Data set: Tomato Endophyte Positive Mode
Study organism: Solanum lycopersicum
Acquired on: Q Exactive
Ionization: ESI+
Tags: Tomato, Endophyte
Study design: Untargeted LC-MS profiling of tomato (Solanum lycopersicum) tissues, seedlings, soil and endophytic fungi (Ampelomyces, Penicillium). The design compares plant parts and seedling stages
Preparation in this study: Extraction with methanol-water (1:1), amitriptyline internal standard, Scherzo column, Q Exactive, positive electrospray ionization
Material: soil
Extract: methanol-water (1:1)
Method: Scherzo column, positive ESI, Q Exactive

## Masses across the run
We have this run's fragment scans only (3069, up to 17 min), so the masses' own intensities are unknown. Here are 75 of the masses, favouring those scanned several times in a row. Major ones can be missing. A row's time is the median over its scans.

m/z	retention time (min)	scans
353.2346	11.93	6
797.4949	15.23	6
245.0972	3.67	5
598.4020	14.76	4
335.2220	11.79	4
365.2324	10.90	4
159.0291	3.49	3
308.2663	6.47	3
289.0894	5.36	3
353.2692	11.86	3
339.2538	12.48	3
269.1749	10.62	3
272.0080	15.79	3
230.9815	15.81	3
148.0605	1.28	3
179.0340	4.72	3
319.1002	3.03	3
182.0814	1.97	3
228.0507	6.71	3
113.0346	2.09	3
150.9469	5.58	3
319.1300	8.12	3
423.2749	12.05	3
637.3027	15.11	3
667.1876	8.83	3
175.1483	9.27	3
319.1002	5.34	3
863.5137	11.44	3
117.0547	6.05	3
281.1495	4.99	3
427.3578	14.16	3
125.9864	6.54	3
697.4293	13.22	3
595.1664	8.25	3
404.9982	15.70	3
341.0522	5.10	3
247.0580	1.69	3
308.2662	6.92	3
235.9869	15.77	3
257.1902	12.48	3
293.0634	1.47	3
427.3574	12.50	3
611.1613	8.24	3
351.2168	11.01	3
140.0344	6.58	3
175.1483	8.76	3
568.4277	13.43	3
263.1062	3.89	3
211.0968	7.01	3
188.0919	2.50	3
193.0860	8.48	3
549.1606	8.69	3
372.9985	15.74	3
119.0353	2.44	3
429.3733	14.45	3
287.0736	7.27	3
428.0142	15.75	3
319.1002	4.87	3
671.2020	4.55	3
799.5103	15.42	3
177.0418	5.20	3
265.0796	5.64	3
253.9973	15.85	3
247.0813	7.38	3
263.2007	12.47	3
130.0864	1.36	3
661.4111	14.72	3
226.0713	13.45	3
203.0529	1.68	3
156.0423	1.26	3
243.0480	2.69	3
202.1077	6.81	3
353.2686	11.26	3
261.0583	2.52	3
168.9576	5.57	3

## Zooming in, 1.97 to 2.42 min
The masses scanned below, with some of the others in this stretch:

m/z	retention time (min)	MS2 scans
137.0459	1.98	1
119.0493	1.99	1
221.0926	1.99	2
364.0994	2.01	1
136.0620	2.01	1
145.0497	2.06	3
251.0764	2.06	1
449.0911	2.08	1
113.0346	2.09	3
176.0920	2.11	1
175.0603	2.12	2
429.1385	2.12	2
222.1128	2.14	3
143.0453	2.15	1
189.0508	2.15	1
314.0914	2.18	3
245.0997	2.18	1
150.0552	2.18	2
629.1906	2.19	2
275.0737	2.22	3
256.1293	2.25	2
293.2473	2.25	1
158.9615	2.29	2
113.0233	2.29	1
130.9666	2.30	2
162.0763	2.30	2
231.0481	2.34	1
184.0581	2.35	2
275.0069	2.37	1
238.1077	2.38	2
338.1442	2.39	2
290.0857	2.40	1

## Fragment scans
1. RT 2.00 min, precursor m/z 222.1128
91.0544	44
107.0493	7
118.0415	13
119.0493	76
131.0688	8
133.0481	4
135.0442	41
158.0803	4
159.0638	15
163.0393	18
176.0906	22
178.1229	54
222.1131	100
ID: Ion formula C12H16NO3+; adduct and structure open. Confidence 1.00.
Annotated peaks: m/z 91.0544 C7H7+; m/z 107.0493 C7H7O+; m/z 118.0415 C8H6O+•; m/z 119.0493 C8H7O+; m/z 135.0442 C8H7O2+ (C4H9NO lost); m/z 163.0393 C9H7O3+ (C3H9N lost); m/z 178.1229 C11H16NO+ (CO2 lost); m/z 222.1131 C12H16NO3+ (precursor)

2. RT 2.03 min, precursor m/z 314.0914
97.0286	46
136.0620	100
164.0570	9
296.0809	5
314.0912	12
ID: [M+H]+ of 5'-Deoxy-5'-(methylsulfinyl)adenosine (C11H15N5O4S); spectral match. CS(=O)CC1OC(n2cnc3c(N)ncnc32)C(O)C1O.
Annotated peaks: m/z 97.0286 C5H5O2+; m/z 136.0620 C5H6N5+ protonated adenine; m/z 164.0570 C6H6N5O+; m/z 314.0912 C11H16N5O4S+ (precursor)

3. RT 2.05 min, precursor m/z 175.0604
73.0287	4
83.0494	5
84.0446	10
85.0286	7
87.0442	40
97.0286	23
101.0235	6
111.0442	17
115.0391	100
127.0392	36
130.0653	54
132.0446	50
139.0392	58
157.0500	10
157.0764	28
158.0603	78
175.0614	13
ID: Ion formula C7H11O5+; adduct and structure open. Confidence 1.00.
Annotated peaks: m/z 73.0287 C3H5O2+; m/z 83.0494 C5H7O+ (C2H4O4 lost); m/z 85.0286 C4H5O2+ (C3H6O3 lost); m/z 87.0442 C4H7O2+ (C3H4O3 lost); m/z 97.0286 C5H5O2+ (C2H6O3 lost); m/z 101.0235 C4H5O3+ (C3H6O2 lost); m/z 111.0442 C6H7O2+ (CH2O2 + H2O lost); m/z 115.0391 C5H7O3+ (C2H4O2 lost); m/z 127.0392 C6H7O3+ (CH4O2 lost); m/z 139.0392 C7H7O3+ (2 H2O lost); m/z 157.0500 C7H9O4+ (H2O lost); m/z 175.0614 C7H11O5+ (precursor)

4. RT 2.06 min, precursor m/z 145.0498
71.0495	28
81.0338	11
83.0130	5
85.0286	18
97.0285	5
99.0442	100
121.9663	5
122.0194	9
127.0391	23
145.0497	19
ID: Ion formula C6H9O4+; adduct and structure open. Confidence 1.00.
Annotated peaks: m/z 71.0495 C4H7O+ (C2H2O3 lost); m/z 81.0338 C5H5O+ (CH2O2 + H2O lost); m/z 83.0130 C4H3O2+ (C2H6O2 lost); m/z 85.0286 C4H5O2+ (C2H4O2 lost); m/z 97.0285 C5H5O2+ (CH4O2 lost); m/z 99.0442 C5H7O2+ (CH2O2 lost); m/z 127.0391 C6H7O3+ (H2O lost); m/z 145.0497 C6H9O4+ (precursor)

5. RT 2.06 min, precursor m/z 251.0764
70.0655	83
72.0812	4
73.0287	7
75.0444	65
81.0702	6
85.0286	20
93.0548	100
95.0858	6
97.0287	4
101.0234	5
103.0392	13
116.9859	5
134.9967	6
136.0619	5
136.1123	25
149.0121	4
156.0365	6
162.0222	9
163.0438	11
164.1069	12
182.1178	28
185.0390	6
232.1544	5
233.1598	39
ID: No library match. No confident formula. Precursor loses C6H8O6 to 75.0444. Fragments with one fitting formula: 103.0392 C4H7O3+, 93.0548 C3H9O3+, 85.0286 C4H5O2+, 75.0444 C3H7O2+, 73.0287 C3H5O2+, 70.0655 C4H8N+.

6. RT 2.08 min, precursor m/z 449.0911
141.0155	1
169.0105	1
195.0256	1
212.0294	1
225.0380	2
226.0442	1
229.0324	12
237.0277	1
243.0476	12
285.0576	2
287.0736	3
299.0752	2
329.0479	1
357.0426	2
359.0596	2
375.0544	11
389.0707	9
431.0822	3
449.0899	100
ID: Best ion formula, uncertain: C15H22NaO14+. Confidence 0.70.
Annotated peaks: m/z 141.0155 C4H6NaO4+; m/z 169.0105 C5H6NaO5+; m/z 225.0380 C8H10NaO6+; m/z 229.0324 C7H10NaO7+; m/z 243.0476 C8H12NaO7+; m/z 285.0576 C10H14NaO8+; m/z 287.0736 C10H16NaO8+; m/z 329.0479 C11H14NaO10+; m/z 357.0426 C12H14NaO11+ (C3H8O3 lost); m/z 359.0596 C12H16NaO11+ (C3H6O3 lost); m/z 375.0544 C12H16NaO12+ (C3H6O2 lost); m/z 389.0707 C13H18NaO12+ (C2H4O2 lost); m/z 431.0822 C15H20NaO13+ (H2O lost); m/z 449.0899 C15H22NaO14+ (precursor)

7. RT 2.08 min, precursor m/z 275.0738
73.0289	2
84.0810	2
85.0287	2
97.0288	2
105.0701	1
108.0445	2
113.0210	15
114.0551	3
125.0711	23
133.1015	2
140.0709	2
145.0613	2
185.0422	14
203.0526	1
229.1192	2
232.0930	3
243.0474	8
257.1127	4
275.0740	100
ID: Ion C9H16NaO8+, likely [M+Na]+ of C9H16O8; structure open. Confidence 0.97.
Annotated peaks: m/z 73.0289 C3H5O2+; m/z 85.0287 C4H5O2+; m/z 97.0288 C5H5O2+; m/z 105.0701 C8H9+; m/z 113.0210 C3H6NaO3+; m/z 185.0422 C6H10NaO5+ (C3H6O3 lost); m/z 203.0526 C6H12NaO6+ (C3H4O2 lost); m/z 243.0474 C8H12NaO7+ (CH4O lost); m/z 275.0740 C9H16NaO8+ (precursor)

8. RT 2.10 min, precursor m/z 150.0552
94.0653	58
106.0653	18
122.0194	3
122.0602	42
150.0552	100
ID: Ion formula C8H8NO2+; adduct and structure open. Confidence 1.00. Class: Pyridines and derivatives.
Annotated peaks: m/z 94.0653 C6H8N+ (C2O2 lost); m/z 106.0653 C7H8N+ (CO2 lost); m/z 122.0602 C7H8NO+ (CO lost); m/z 150.0552 C8H8NO2+ (precursor)

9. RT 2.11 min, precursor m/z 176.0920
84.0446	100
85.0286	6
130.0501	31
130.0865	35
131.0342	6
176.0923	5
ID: Likely Poly(gamma-ethyl L-glutamate), CCOC(=O)CCC(N)C(=O)O (C7H13NO4, [M+H]+). Confidence 0.77.
Ranked candidates for C7H13NO4 [M+H]+: Poly(gamma-ethyl L-glutamate), CCOC(=O)CCC(N)C(=O)O: 0.77; not listed: 0.23
Annotated peaks: m/z 84.0446 C4H6NO+ (C3H8O3 lost); m/z 85.0286 C4H5O2+ (C3H9NO2 lost); m/z 130.0501 C5H8NO3+ (C2H6O lost); m/z 130.0865 C6H12NO2+ (CH2O2 lost); m/z 131.0342 C5H7O4+ (C2H7N lost); m/z 176.0923 C7H14NO4+ (precursor)

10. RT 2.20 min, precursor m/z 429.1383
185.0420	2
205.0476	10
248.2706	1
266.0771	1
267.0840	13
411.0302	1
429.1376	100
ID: [M+Na]+ of C17H26O11; a weak lead is COc1cc(C(O)C(O)CO)cc(OC)c1OC1OC(CO)C(O)C(O)C1O or something close to it. Confidence 0.69. Class: Organooxygen compounds.
Annotated peaks: m/z 185.0420 C6H10NaO5+; m/z 205.0476 C9H10NaO4+; m/z 267.0840 C11H16NaO6+; m/z 429.1376 C17H26NaO11+ (precursor)

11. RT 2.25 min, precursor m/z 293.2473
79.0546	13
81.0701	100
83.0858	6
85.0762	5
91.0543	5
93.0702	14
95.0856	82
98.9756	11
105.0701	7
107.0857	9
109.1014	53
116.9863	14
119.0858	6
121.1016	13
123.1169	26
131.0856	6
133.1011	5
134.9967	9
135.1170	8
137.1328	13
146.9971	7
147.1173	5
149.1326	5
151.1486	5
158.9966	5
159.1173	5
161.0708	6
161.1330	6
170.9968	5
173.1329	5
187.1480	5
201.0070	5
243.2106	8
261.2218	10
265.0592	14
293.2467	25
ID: Tentatively the lipid FA 18:3 methyl ester (C19H32O2, [M+H]+). Confidence 0.57.
Annotated peaks: m/z 79.0546 C6H7+; m/z 81.0701 C6H9+; m/z 83.0858 C6H11+; m/z 91.0543 C7H7+; m/z 93.0702 C7H9+; m/z 95.0856 C7H11+; m/z 105.0701 C8H9+; m/z 107.0857 C8H11+; m/z 109.1014 C8H13+; m/z 119.0858 C9H11+; m/z 121.1016 C9H13+; m/z 123.1169 C9H15+; m/z 131.0856 C10H11+; m/z 133.1011 C10H13+; m/z 135.1170 C10H15+; m/z 137.1328 C10H17+; m/z 147.1173 C11H15+; m/z 149.1326 C11H17+; m/z 151.1486 C11H19+; m/z 159.1173 C12H15+; m/z 161.1330 C12H17+; m/z 243.2106 C18H27+; m/z 261.2218 C18H29O+ (CH4O lost); m/z 293.2467 C19H33O2+ (precursor)

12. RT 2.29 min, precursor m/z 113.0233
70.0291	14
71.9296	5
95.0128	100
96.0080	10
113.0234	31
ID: [M+H]+ of C5H4O3; a weak lead is 2-Furoic acid, O=C(O)c1ccco1 or something close to it. Confidence 0.53. Class: Furans.
Ranked candidates for C5H4O3 [M+H]+: 2-Furoic acid, O=C(O)c1ccco1: 0.42; 3-Furoic acid, O=C(O)c1ccoc1: 0.03; not listed: 0.55
Annotated peaks: m/z 95.0128 C5H3O2+ (H2O lost); m/z 113.0234 C5H5O3+ (precursor)

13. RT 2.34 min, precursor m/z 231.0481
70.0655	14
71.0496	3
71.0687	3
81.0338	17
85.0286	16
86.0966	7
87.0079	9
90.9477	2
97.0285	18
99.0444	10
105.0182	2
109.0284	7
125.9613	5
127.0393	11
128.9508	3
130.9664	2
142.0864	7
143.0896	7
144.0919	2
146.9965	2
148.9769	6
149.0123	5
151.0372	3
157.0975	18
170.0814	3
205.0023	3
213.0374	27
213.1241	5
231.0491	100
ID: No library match. No confident formula. Precursor loses H2O to 213.0374. Fragments with one fitting formula: 105.0182 C3H5O4+, 99.0444 C5H7O2+, 97.0285 C5H5O2+, 87.0079 C3H3O3+, 85.0286 C4H5O2+, 81.0338 C5H5O+, 71.0496 C4H7O+.

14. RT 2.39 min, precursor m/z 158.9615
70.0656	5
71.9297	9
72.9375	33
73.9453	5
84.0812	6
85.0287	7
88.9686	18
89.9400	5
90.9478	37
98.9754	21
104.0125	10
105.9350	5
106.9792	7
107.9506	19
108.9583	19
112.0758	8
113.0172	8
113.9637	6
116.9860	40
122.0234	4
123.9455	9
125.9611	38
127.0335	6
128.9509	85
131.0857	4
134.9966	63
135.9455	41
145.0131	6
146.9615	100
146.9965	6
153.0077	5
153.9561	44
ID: Reads as salt cluster ion. Confidence 0.80.

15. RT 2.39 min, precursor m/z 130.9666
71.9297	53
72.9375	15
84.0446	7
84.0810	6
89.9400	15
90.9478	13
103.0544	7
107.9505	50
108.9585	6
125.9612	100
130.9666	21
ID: Reads as inorganic or metal-containing ion. Confidence 0.80.

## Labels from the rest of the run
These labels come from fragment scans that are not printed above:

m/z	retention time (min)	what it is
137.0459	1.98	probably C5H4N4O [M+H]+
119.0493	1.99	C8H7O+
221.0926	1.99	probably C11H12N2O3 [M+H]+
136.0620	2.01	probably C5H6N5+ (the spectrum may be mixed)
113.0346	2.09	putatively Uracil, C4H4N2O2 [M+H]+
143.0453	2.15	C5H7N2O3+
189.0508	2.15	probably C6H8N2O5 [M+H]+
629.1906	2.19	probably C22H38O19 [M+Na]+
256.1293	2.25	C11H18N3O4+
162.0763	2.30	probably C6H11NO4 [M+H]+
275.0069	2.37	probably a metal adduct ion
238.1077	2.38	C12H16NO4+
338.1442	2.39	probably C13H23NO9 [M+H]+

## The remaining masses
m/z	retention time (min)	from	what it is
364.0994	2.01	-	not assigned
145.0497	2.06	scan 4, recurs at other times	C6H9O4+ (perhaps background, or a peak's tail)
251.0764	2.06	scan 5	not assigned
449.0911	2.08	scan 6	tentatively C15H22NaO14+
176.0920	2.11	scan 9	likely Poly(gamma-ethyl L-glutamate), C7H13NO4 [M+H]+
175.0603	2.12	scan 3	C7H11O5+
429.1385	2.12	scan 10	tentatively COc1cc(C(O)C(O)CO)cc(OC)c1OC1OC(CO)C(O)C(O)C1O or an isomer, C17H26O11 [M+Na]+
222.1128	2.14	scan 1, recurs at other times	C12H16NO3+ (perhaps background, or a peak's tail)
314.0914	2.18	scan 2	putatively 5'-Deoxy-5'-(methylsulfinyl)adenosine, C11H15N5O4S [M+H]+
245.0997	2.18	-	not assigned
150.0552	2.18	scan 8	C8H8NO2+
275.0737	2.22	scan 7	probably C9H16O8 [M+Na]+
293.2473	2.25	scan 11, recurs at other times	tentatively FA 18:3 methyl ester, C19H32O2 [M+H]+ (perhaps background, or a peak's tail)
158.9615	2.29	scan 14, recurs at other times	probably a salt cluster ion (perhaps background, or a peak's tail)
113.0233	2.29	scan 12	tentatively 2-Furoic acid or an isomer, C5H4O3 [M+H]+
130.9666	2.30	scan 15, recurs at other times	probably an inorganic or metal-containing ion (perhaps background, or a peak's tail)
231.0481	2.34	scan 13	not assigned
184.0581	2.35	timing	probably [M+Na]+ of the molecule that gives 162.0763 (C6H11NO4)
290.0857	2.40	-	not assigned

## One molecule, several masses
- At 2.30 min, 2 masses probably come from one molecule, C6H11NO4: 162.0763 [M+H]+ and 184.0581 [M+Na]+.